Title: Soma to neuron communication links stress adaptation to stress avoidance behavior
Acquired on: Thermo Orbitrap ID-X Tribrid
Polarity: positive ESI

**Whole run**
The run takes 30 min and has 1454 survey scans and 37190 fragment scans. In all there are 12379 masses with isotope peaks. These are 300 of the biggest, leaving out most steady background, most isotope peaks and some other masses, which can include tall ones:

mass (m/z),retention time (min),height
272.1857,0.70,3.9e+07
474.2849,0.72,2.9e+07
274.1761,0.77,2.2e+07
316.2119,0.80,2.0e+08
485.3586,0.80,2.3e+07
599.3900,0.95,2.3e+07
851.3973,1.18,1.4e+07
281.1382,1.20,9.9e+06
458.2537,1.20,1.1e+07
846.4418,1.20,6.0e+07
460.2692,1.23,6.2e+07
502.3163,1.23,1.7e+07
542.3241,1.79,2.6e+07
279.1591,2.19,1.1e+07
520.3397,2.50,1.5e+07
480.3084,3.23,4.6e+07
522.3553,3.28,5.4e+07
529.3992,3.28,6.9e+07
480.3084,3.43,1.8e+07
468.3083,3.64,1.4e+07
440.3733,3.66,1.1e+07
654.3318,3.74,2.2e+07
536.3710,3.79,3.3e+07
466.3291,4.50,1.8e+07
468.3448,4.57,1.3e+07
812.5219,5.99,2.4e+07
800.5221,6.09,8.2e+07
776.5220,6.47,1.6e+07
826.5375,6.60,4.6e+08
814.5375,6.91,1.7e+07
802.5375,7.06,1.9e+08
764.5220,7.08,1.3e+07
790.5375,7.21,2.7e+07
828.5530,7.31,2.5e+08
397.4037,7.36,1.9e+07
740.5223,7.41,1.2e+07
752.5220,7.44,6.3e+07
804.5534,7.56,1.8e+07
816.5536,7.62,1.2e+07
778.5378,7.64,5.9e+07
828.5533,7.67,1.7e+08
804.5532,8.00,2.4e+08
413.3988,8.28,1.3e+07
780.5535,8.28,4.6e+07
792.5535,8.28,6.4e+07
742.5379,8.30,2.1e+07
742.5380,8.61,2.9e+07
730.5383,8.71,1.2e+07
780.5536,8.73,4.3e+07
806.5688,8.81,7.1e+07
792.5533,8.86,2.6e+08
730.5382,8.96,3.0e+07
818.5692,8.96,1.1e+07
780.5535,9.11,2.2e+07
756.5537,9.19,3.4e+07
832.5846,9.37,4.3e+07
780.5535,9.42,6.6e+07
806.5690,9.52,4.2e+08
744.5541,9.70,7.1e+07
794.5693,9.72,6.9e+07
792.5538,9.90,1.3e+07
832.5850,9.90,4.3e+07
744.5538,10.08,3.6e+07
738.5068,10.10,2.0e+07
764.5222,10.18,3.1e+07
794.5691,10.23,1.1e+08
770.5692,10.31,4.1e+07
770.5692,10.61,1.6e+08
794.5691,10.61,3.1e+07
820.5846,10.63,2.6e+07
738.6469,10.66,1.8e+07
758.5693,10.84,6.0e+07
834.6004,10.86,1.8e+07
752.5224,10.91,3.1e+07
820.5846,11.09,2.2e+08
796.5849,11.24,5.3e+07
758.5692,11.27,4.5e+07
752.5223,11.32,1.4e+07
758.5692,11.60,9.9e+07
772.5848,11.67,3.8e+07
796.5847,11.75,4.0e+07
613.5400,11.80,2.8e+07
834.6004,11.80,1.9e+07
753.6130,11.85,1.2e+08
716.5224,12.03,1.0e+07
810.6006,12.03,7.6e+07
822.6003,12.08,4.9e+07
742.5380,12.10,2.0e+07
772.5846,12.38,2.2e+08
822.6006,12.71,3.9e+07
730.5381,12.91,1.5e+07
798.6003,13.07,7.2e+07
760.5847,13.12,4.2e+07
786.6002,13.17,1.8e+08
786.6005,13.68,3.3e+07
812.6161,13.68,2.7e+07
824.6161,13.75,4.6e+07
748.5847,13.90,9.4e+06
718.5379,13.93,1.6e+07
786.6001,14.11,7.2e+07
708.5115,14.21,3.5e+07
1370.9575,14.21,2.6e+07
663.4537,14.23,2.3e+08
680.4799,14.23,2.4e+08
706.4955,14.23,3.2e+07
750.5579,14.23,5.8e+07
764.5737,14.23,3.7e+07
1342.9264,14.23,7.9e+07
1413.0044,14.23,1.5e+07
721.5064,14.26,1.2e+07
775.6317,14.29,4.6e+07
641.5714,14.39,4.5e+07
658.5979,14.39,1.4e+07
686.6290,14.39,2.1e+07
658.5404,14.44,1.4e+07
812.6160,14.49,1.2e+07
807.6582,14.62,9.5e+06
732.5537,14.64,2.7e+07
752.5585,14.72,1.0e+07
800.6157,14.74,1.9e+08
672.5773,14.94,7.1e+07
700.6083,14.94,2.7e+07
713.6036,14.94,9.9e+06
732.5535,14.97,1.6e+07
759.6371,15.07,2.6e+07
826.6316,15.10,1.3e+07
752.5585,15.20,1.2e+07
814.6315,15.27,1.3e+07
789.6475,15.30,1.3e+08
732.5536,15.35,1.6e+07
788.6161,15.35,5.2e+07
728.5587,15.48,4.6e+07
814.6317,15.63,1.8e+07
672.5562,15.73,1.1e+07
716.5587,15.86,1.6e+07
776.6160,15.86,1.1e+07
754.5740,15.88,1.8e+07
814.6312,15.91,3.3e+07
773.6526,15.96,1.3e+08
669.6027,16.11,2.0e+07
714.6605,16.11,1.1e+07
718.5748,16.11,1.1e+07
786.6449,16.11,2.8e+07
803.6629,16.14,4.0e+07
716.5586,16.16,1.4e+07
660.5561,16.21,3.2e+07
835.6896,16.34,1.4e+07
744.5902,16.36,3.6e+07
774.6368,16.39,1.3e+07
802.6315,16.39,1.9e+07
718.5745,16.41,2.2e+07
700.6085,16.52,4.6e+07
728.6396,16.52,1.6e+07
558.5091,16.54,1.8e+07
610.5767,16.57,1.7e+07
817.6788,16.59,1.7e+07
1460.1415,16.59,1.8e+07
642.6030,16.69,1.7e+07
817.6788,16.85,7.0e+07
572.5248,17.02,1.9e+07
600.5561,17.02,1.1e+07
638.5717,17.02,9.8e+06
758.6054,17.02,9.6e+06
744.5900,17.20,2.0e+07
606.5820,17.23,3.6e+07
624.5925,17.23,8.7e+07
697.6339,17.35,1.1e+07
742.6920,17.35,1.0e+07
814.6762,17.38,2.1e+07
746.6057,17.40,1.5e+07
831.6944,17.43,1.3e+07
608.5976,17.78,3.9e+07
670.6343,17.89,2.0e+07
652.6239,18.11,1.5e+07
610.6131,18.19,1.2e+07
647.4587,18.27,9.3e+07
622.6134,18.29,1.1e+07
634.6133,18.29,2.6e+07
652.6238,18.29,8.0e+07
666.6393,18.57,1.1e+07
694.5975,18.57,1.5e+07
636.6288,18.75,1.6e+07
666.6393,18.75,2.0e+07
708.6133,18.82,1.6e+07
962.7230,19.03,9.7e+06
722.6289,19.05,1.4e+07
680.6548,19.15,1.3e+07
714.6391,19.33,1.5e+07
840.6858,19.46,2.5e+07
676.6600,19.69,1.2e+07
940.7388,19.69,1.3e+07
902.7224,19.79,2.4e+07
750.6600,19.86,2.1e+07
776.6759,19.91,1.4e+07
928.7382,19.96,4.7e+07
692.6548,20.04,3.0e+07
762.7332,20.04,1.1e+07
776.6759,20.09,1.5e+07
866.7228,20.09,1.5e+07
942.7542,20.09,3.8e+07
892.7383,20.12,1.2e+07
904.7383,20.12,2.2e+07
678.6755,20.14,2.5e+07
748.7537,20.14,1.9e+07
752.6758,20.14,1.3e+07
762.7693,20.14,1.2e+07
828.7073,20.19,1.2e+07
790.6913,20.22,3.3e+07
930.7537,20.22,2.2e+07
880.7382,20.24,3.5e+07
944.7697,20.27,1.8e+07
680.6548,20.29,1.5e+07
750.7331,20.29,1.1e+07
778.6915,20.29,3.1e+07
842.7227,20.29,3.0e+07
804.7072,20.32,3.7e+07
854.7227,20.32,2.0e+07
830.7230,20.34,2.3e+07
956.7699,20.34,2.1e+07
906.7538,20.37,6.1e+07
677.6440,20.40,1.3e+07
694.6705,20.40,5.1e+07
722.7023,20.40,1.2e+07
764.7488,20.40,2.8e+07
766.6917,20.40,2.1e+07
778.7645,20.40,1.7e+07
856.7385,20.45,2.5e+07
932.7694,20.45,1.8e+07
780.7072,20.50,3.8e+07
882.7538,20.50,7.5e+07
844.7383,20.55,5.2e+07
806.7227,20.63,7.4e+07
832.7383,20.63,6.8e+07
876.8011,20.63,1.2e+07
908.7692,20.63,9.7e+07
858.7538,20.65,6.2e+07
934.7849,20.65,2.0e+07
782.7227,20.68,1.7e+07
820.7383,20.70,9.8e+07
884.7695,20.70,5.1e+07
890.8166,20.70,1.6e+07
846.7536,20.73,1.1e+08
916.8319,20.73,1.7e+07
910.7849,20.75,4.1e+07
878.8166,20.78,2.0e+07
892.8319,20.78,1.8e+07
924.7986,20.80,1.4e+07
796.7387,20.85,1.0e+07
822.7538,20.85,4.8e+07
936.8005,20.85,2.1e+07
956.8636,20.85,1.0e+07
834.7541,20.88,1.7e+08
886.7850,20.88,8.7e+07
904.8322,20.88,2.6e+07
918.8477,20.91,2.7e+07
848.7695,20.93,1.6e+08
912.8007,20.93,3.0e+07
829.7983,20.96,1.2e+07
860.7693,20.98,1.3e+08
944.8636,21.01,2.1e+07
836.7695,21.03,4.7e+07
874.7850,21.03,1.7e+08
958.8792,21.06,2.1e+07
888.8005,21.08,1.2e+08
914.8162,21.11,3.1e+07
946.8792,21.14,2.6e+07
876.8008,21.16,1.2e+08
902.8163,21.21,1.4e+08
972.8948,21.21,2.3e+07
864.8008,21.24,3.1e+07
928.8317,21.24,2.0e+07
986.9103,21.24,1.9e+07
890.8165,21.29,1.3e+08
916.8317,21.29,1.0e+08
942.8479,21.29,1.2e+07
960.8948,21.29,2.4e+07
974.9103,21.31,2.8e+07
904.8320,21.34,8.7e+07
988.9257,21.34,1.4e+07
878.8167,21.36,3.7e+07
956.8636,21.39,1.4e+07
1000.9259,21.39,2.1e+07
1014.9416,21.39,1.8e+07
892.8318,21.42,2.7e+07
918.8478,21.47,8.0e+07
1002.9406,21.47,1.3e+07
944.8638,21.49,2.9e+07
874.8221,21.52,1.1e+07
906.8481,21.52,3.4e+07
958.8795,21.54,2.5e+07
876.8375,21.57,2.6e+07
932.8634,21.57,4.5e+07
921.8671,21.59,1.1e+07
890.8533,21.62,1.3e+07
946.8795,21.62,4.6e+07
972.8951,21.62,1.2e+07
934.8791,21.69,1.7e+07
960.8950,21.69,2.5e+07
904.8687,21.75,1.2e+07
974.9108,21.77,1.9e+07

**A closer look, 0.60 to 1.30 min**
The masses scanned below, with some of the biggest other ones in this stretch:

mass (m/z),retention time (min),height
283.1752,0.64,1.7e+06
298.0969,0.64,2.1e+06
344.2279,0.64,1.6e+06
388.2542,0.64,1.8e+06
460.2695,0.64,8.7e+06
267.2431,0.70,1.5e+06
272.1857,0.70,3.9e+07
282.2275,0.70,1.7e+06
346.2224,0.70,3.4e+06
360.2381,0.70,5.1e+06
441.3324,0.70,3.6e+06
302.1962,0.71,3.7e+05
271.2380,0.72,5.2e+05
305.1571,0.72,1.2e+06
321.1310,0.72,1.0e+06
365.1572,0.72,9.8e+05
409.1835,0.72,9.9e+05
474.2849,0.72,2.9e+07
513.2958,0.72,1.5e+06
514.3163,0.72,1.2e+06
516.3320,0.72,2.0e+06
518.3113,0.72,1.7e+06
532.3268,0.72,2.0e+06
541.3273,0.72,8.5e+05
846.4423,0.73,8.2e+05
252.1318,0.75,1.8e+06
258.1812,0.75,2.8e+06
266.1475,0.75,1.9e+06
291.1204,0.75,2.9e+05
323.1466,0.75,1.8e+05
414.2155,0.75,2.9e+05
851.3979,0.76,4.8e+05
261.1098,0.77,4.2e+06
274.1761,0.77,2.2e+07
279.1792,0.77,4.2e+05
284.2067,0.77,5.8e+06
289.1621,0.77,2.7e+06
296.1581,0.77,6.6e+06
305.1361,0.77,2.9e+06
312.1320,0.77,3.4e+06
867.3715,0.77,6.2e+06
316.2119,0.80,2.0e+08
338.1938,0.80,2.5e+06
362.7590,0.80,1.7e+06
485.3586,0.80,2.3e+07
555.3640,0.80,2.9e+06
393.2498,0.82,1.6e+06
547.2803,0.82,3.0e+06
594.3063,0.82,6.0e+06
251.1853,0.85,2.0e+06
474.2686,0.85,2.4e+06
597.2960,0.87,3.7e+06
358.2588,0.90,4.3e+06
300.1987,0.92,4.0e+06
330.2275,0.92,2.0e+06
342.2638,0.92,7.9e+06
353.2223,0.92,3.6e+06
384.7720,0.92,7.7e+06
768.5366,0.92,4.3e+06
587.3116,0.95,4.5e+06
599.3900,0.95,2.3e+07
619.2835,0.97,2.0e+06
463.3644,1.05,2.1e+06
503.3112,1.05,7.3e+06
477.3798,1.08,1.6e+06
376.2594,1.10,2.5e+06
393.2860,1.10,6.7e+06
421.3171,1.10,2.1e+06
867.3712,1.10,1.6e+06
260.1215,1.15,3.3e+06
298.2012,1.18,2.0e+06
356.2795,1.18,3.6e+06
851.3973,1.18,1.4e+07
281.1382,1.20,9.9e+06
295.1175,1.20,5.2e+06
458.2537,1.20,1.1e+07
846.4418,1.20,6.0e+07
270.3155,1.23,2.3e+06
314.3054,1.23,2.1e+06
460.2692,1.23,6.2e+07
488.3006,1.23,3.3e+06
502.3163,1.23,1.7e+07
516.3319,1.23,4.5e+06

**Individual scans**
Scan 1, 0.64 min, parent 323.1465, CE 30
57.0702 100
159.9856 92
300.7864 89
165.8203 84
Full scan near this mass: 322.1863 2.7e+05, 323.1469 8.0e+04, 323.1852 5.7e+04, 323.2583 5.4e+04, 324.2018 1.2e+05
Tentative composition C15H24NaO6+. This ion alone may not settle the call. Some main peaks are unassigned, so the spectrum may be mixed. The spectrum may be mixed.

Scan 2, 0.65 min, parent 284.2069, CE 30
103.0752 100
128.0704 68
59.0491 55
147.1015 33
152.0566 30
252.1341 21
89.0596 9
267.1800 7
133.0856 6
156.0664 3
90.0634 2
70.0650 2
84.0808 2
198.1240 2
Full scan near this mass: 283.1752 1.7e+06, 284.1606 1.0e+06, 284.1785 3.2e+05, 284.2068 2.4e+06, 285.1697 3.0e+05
Ion formula C12H30NO6+; adduct and structure open. Confidence 1.00. Class: Organooxygen compounds.
Fragment ions:
267.1800: C12H27O6+
147.1015: C7H15O3+
133.0856: C6H13O3+
103.0752: C5H11O2+
89.0596: C4H9O2+
59.0491: C3H7O+

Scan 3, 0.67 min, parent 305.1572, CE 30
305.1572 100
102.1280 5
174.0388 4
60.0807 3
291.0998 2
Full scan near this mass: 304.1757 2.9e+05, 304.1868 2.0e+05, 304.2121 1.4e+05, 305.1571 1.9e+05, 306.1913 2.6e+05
Ion formula C12H26NaO7+; adduct and structure open. This ion alone may not settle the call.

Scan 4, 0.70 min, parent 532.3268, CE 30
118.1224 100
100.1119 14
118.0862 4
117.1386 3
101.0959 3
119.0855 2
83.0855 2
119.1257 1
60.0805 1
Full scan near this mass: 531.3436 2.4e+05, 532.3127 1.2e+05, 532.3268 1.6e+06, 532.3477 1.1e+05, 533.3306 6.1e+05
Tentative composition C30H46NO7+. This ion alone may not settle the call. Confidence 0.66.
Fragment ions:
118.1224: C6H16NO+
118.0862: C5H12NO2+
100.1119: C6H14N+

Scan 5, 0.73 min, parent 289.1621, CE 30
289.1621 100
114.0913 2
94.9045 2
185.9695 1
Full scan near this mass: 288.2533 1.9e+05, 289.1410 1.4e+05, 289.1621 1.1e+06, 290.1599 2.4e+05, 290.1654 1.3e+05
Comes out with scan 2, and together they fit one molecule, C12H26O6, as [M+NH4]+ there and [M+Na]+ here. That would make the ion C12H26NaO6+.

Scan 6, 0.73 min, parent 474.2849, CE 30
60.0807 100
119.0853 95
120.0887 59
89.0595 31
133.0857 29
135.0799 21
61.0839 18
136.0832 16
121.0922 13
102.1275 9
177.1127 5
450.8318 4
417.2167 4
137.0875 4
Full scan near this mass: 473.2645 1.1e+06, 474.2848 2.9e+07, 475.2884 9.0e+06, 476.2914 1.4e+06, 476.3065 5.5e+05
Small ions: 135.0799 C9H11O+, 133.0857 C6H13O3+, 119.0853 C9H11+, 102.1275 C6H16N+, 89.0595 C4H9O2+, 60.0807 C3H10N+. Commonly read as 133.0857 (polyethylene glycol unit), 89.0595 (polyethylene glycol unit), though other structures fit.

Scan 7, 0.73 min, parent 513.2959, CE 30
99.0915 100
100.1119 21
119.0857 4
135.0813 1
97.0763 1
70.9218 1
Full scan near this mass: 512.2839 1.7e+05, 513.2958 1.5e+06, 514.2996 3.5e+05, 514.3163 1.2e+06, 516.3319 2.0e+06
Ranked ion formulas (unconfirmed): C29H41N2O6+, score 0.75. If C29H41N2O6+: fragments: 119.0857 C9H11+, 100.1119 C6H14N+, 99.0915 C5H11N2+.

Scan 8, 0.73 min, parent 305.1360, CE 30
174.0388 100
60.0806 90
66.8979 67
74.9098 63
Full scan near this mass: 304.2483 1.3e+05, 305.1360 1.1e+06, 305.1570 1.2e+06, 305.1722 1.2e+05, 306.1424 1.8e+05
Appears at about the same time as scan 2, and together they fit one molecule, C12H26O6, as [M+NH4]+ there and [M+K]+ here. That would make the ion C12H26KO6+.

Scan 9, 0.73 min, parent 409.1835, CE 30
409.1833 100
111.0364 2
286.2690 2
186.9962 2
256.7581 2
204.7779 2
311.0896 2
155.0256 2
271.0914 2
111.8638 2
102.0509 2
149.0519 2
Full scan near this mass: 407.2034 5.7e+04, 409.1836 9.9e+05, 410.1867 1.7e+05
Tentative composition C16H34KO9+. This ion alone may not settle the call.

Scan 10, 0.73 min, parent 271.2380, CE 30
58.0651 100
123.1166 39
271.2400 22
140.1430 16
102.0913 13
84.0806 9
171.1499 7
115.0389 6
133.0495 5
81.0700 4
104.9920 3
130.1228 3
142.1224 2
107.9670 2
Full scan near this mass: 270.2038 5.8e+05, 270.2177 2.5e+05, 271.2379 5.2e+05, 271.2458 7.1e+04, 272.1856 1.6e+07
C15H31N2O2+; most likely C15H30N2O2 as [M+H]+. No structure assigned. Confidence 0.89. The spectrum may be mixed.
Fragment ions:
271.2400: precursor
171.1499: C9H19N2O+
140.1430: C9H18N+
123.1166: C9H15+
102.0913: C5H12NO+
84.0806: C5H10N+
81.0700: C6H9+
58.0651: C3H8N+

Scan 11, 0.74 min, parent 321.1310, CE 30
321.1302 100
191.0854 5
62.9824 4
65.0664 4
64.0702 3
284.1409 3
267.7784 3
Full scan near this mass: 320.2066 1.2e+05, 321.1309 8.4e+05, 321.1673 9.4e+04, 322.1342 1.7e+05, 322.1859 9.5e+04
Ion formula C12H26KO7+; adduct and structure open. This ion alone may not settle the call.

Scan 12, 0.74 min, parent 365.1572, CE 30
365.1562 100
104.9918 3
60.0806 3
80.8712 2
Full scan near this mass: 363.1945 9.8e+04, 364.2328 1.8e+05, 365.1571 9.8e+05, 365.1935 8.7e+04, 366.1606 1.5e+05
Ion formula C14H30KO8+; adduct and structure open. This ion alone may not settle the call.

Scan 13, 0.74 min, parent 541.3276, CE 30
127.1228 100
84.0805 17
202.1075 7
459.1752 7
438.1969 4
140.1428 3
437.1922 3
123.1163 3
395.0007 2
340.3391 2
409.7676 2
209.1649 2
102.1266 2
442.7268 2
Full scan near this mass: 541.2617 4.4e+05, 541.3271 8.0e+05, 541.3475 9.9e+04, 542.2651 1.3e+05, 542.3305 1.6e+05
Small ions: 127.1228 C7H15N2+, 84.0805 C5H10N+. Commonly read as 84.0805 (lysine or pipecolate immonium), though other structures fit. Ranked ion formulas (unconfirmed): C31H45N2O6+, score 0.28.

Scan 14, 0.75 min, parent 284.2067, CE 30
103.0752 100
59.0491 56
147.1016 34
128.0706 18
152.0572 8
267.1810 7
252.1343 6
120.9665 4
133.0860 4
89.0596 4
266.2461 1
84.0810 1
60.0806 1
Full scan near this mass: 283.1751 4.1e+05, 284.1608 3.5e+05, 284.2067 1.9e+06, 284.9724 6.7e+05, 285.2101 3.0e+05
[M+NH4]+ of C12H26O6; best candidate, uncertain: 2,5,8,11,14,17-Hexaoxaoctadecane, COCCOCCOCCOCCOCCOC. Confidence 0.57. Class: Organooxygen compounds.
Structure candidates for C12H26O6 [M+NH4]+, most likely first:
2,5,8,11,14,17-Hexaoxaoctadecane, COCCOCCOCCOCCOCCOC (0.57)
something else (0.43)
Fragment ions:
147.1016: C7H15O3+
103.0752: C5H11O2+
59.0491: C3H7O+

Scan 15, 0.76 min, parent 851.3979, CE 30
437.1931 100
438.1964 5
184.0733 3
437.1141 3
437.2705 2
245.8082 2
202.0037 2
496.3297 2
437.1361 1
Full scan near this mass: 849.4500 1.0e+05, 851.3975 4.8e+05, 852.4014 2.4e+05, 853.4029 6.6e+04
Tentative composition C48H60NaO12+. Confidence 0.73.
Fragment ions:
437.1931: C24H30NaO6+

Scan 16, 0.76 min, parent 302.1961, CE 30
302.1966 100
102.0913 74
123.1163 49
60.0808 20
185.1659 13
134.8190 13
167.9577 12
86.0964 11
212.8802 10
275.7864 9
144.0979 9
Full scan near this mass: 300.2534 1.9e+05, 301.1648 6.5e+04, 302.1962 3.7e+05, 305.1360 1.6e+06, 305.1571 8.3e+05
Ion formula C15H28NO5+; adduct and structure open. Confidence 0.99.
Fragment ions:
302.1966: precursor
123.1163: C9H15+
102.0913: C5H12NO+
86.0964: C5H12N+
60.0808: C3H10N+

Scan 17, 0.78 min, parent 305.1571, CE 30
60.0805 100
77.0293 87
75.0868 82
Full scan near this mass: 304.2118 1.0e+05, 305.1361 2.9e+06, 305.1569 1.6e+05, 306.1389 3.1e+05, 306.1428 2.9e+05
Ion formula C12H26NaO7+; adduct and structure open. This ion alone may not settle the call. The spectrum may be mixed.

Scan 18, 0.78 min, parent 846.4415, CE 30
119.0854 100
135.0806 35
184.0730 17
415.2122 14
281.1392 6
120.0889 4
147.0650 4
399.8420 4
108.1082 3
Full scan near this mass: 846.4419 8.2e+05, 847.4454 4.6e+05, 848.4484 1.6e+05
Tentative composition C48H64NO12+. This ion alone may not settle the call. Confidence 0.70.
Fragment ions:
147.0650: C6H11O4+
135.0806: C9H11O+
119.0854: C9H11+

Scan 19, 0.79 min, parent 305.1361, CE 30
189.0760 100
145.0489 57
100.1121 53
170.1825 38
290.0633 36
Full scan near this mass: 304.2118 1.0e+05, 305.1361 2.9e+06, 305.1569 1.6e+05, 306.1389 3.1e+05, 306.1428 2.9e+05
Comes out with scan 14, and together they fit one molecule, C12H26O6, as [M+NH4]+ there and [M+K]+ here. The ion is then C12H26KO6+.

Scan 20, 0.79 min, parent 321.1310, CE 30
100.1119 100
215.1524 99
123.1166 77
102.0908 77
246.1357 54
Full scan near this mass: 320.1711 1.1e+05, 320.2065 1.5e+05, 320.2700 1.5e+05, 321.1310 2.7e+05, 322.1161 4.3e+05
Tentative composition C15H22NaO6+. This ion alone may not settle the call. Some main peaks are unassigned, so the spectrum may be mixed.

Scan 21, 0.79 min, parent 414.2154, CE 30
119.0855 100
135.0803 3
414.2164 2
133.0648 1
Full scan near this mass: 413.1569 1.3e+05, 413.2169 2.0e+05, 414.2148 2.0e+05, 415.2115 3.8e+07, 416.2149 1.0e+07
Tentative composition C21H33KN3O3+. This ion alone may not settle the call. Confidence 0.81.
Fragment ions:
414.2164: precursor
119.0855: C9H11+

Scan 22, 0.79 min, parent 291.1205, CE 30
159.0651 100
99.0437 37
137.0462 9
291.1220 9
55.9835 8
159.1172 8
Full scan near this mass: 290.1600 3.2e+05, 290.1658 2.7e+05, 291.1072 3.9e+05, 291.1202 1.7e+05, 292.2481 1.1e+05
Small ions: 159.0651 C7H11O4+, 99.0437 C5H7O2+. The spectrum may be mixed.

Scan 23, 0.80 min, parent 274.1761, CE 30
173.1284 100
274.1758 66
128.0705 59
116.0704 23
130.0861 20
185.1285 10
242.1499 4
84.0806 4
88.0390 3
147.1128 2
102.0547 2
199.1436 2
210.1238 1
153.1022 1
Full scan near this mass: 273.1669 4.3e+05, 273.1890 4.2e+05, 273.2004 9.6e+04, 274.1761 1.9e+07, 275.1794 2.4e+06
Tentative composition C12H24N3O4+. Confidence 0.80.
Fragment ions:
274.1758: precursor
242.1499: C11H20N3O3+
185.1285: C9H17N2O2+
173.1284: C8H17N2O2+
130.0861: C6H12NO2+
128.0705: C6H10NO2+
116.0704: C5H10NO2+

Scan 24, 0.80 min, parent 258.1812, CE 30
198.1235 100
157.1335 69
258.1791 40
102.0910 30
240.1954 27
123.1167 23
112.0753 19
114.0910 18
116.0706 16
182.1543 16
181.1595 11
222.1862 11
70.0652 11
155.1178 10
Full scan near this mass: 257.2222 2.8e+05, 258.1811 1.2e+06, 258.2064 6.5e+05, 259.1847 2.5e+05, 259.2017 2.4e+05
Tentative composition C12H24N3O3+. A better scan would help confirm this. Confidence 0.75.
Fragment ions:
258.1791: precursor
198.1235: C9H16N3O2+
182.1543: C11H20NO+
157.1335: C8H17N2O+
155.1178: C8H15N2O+
123.1167: C9H15+
116.0706: C5H10NO2+
114.0910: C6H12NO+
112.0753: C6H10NO+
102.0910: C5H12NO+
70.0652: C4H8N+

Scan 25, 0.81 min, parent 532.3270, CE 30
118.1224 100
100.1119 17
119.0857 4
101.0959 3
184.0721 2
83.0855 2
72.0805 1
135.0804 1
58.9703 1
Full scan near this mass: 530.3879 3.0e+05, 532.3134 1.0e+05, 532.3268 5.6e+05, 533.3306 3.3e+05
Tentative composition C30H46NO7+. This ion alone may not settle the call. Confidence 0.71.
Fragment ions:
118.1224: C6H16NO+
100.1119: C6H14N+

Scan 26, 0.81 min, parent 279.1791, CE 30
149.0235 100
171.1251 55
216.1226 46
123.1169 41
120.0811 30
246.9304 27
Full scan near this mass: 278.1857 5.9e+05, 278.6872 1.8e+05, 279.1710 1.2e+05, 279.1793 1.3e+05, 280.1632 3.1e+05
Tentative composition C12H24N4NaO2+. This ion alone may not settle the call. Confidence 0.86. The spectrum may be mixed.
Fragment ions:
123.1169: C9H15+
120.0811: C8H10N+

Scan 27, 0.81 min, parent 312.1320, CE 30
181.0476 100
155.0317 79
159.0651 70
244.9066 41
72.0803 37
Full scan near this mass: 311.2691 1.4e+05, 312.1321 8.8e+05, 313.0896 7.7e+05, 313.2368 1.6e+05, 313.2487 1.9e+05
Elutes with scan 23, and the two masses fit one molecule, C12H23N3O4, as [M+H]+ there and [M+K]+ here. So this ion is probably C12H23KN3O4+.

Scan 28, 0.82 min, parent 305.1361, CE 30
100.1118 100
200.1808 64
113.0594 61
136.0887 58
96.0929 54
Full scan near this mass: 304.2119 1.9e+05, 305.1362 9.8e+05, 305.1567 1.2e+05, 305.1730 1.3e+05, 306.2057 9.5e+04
Comes out with scan 14, and together they fit one molecule, C12H26O6, as [M+NH4]+ there and [M+K]+ here. That would make the ion C12H26KO6+.
Fragment ions:
136.0887: C9H12O+•
113.0594: C6H9O2+

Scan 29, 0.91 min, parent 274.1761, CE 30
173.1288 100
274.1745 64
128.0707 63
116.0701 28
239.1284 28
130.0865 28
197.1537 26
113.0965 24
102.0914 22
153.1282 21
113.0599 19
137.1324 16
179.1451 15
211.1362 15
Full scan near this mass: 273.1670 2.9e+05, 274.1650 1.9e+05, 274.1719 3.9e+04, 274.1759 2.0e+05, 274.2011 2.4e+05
Tentative composition C12H24N3O4+. A better scan would help confirm this. Confidence 0.79. The spectrum may be mixed.
Fragment ions:
274.1745: precursor
173.1288: C8H17N2O2+
137.1324: C10H17+
130.0865: C6H12NO2+
128.0707: C6H10NO2+
116.0701: C5H10NO2+
113.0965: C7H13O+
113.0599: C6H9O2+
102.0914: C5H12NO+

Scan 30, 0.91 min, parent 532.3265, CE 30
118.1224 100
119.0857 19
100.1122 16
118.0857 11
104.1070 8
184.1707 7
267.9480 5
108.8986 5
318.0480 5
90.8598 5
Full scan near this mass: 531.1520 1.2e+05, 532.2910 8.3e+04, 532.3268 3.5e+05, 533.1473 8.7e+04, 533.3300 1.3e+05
Tentative composition C30H46NO7+. This ion alone may not settle the call. Confidence 0.71.
Fragment ions:
119.0857: C9H11+
118.1224: C6H16NO+
118.0857: C5H12NO2+
104.1070: C5H14NO+
100.1122: C6H14N+

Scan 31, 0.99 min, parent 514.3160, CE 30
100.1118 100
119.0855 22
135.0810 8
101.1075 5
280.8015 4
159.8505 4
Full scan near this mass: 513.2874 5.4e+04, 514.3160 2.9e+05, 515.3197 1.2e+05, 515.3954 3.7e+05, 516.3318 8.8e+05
Tentative composition C30H44NO6+. Confidence 0.81.
Fragment ions:
135.0810: C9H11O+
119.0855: C9H11+
100.1118: C6H14N+

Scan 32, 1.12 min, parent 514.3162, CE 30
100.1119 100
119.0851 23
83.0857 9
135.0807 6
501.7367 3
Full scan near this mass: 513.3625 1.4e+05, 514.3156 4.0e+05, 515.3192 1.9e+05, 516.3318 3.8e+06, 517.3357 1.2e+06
Tentative composition C30H44NO6+. Confidence 0.81.
Fragment ions:
135.0807: C9H11O+
119.0851: C9H11+
100.1119: C6H14N+
83.0857: C6H11+

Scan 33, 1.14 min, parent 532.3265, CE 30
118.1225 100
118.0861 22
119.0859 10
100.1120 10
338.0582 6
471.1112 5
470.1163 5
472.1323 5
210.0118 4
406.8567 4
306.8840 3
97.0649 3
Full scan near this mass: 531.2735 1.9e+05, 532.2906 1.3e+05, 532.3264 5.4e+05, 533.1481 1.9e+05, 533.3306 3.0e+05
Tentative composition C30H46NO7+. This ion alone may not settle the call. Confidence 0.69.
Fragment ions:
119.0859: C9H11+
118.1225: C6H16NO+
118.0861: C5H12NO2+
100.1120: C6H14N+

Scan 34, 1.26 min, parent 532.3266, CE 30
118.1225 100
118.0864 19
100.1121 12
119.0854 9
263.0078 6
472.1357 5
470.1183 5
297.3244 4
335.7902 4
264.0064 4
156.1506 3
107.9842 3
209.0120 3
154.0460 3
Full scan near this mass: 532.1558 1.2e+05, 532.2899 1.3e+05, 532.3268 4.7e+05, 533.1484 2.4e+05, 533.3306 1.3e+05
Small ions: 119.0854 C9H11+, 118.1225 C6H16NO+, 118.0864 C5H12NO2+, 100.1121 C6H14N+.

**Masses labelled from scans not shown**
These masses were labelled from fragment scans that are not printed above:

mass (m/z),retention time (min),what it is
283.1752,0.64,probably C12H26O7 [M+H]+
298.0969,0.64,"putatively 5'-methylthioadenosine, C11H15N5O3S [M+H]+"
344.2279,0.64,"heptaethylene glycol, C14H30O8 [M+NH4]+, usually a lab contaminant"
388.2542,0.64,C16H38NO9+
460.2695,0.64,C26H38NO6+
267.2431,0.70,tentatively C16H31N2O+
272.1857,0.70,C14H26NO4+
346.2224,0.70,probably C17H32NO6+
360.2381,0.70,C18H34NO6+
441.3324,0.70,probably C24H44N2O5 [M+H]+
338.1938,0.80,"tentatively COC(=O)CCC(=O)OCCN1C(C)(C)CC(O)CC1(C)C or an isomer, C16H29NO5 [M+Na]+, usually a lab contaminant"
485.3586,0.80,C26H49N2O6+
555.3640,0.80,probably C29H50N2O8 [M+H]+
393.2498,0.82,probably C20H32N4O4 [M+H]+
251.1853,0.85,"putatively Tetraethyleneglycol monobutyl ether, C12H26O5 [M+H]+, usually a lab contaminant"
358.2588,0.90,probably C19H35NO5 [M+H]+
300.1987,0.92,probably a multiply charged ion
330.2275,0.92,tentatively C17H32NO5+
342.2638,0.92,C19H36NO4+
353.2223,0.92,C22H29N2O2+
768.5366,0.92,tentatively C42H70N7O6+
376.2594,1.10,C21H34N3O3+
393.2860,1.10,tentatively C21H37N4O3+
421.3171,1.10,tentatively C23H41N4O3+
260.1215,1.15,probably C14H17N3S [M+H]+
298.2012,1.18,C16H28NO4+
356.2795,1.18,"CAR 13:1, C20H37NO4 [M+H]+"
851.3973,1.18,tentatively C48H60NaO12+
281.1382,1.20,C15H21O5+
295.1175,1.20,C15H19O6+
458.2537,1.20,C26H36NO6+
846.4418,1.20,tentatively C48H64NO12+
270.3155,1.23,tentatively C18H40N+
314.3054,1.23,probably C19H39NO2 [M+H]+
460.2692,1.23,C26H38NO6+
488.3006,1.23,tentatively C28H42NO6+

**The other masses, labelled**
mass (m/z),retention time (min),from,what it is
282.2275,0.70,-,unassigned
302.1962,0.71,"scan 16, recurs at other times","C15H28NO5+ (perhaps background, or a peak's tail)"
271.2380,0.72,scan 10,probably C15H30N2O2 [M+H]+ (the spectrum may be mixed)
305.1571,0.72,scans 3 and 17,probably C12H26NaO7+
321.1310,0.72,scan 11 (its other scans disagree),probably C12H26KO7+
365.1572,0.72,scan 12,probably C14H30KO8+
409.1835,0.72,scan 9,tentatively C16H34KO9+
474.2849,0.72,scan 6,unassigned
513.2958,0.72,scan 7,unassigned
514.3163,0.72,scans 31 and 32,tentatively C30H44NO6+
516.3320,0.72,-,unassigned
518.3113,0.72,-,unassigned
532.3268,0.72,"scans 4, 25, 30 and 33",tentatively C30H46NO7+
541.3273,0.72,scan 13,unassigned
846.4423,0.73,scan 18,tentatively C48H64NO12+
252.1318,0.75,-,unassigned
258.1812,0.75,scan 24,tentatively C12H24N3O3+
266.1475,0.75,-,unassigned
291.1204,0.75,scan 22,unassigned
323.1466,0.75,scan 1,tentatively C15H24NaO6+ (the spectrum may be mixed)
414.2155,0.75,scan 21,tentatively C21H33KN3O3+
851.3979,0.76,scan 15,tentatively C48H60NaO12+
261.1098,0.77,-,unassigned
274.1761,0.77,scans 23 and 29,"tentatively C12H24N3O4+, which with 296.1581 and 312.1320 fits [M+H]+ of C12H23N3O4"
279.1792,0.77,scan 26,tentatively C12H24N4NaO2+ (the spectrum may be mixed)
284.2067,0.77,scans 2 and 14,"tentatively 2,5,8,11,14,17-Hexaoxaoctadecane, C12H26O6 [M+NH4]+, usually a lab contaminant"
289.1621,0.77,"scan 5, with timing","probably [M+Na]+ of the molecule that gives 284.2067 (tentatively 2,5,8,11,14,17-Hexaoxaoctadecane), usually a lab contaminant"
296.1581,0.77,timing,probably [M+Na]+ of the molecule that gives 274.1761 (tentatively C12H23N3O4)
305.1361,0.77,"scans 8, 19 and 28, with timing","probably [M+K]+ of the molecule that gives 284.2067 (tentatively 2,5,8,11,14,17-Hexaoxaoctadecane), usually a lab contaminant"
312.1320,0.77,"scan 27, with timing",probably [M+K]+ of the molecule that gives 274.1761 (tentatively C12H23N3O4)
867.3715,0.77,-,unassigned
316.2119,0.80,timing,"probably [M+H]+ of the molecule that gives 338.1938 (tentatively COC(=O)CCC(=O)OCCN1C(C)(C)CC(O)CC1(C)C or an isomer), usually a lab contaminant"
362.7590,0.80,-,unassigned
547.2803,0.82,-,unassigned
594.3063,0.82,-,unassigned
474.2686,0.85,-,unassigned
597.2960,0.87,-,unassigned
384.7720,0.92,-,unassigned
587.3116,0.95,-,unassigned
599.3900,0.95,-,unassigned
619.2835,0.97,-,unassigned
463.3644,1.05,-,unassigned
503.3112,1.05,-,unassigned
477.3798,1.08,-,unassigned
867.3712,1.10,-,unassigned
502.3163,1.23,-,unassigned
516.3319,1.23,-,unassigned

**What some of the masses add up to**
- At 0.77 min, 3 masses probably come from one molecule, tentatively 2,5,8,11,14,17-Hexaoxaoctadecane (C12H26O6), usually a lab contaminant: 284.2067 [M+NH4]+, 289.1621 [M+Na]+ and 305.1361 [M+K]+.
- At 0.77 min, 3 masses probably come from one molecule, C12H23N3O4: 274.1761 [M+H]+, 296.1581 [M+Na]+ and 312.1320 [M+K]+.
- At 0.80 min, 2 masses probably come from one molecule, tentatively COC(=O)CCC(=O)OCCN1C(C)(C)CC(O)CC1(C)C or an isomer (C16H29NO5), usually a lab contaminant: 338.1938 [M+Na]+ and 316.2119 [M+H]+.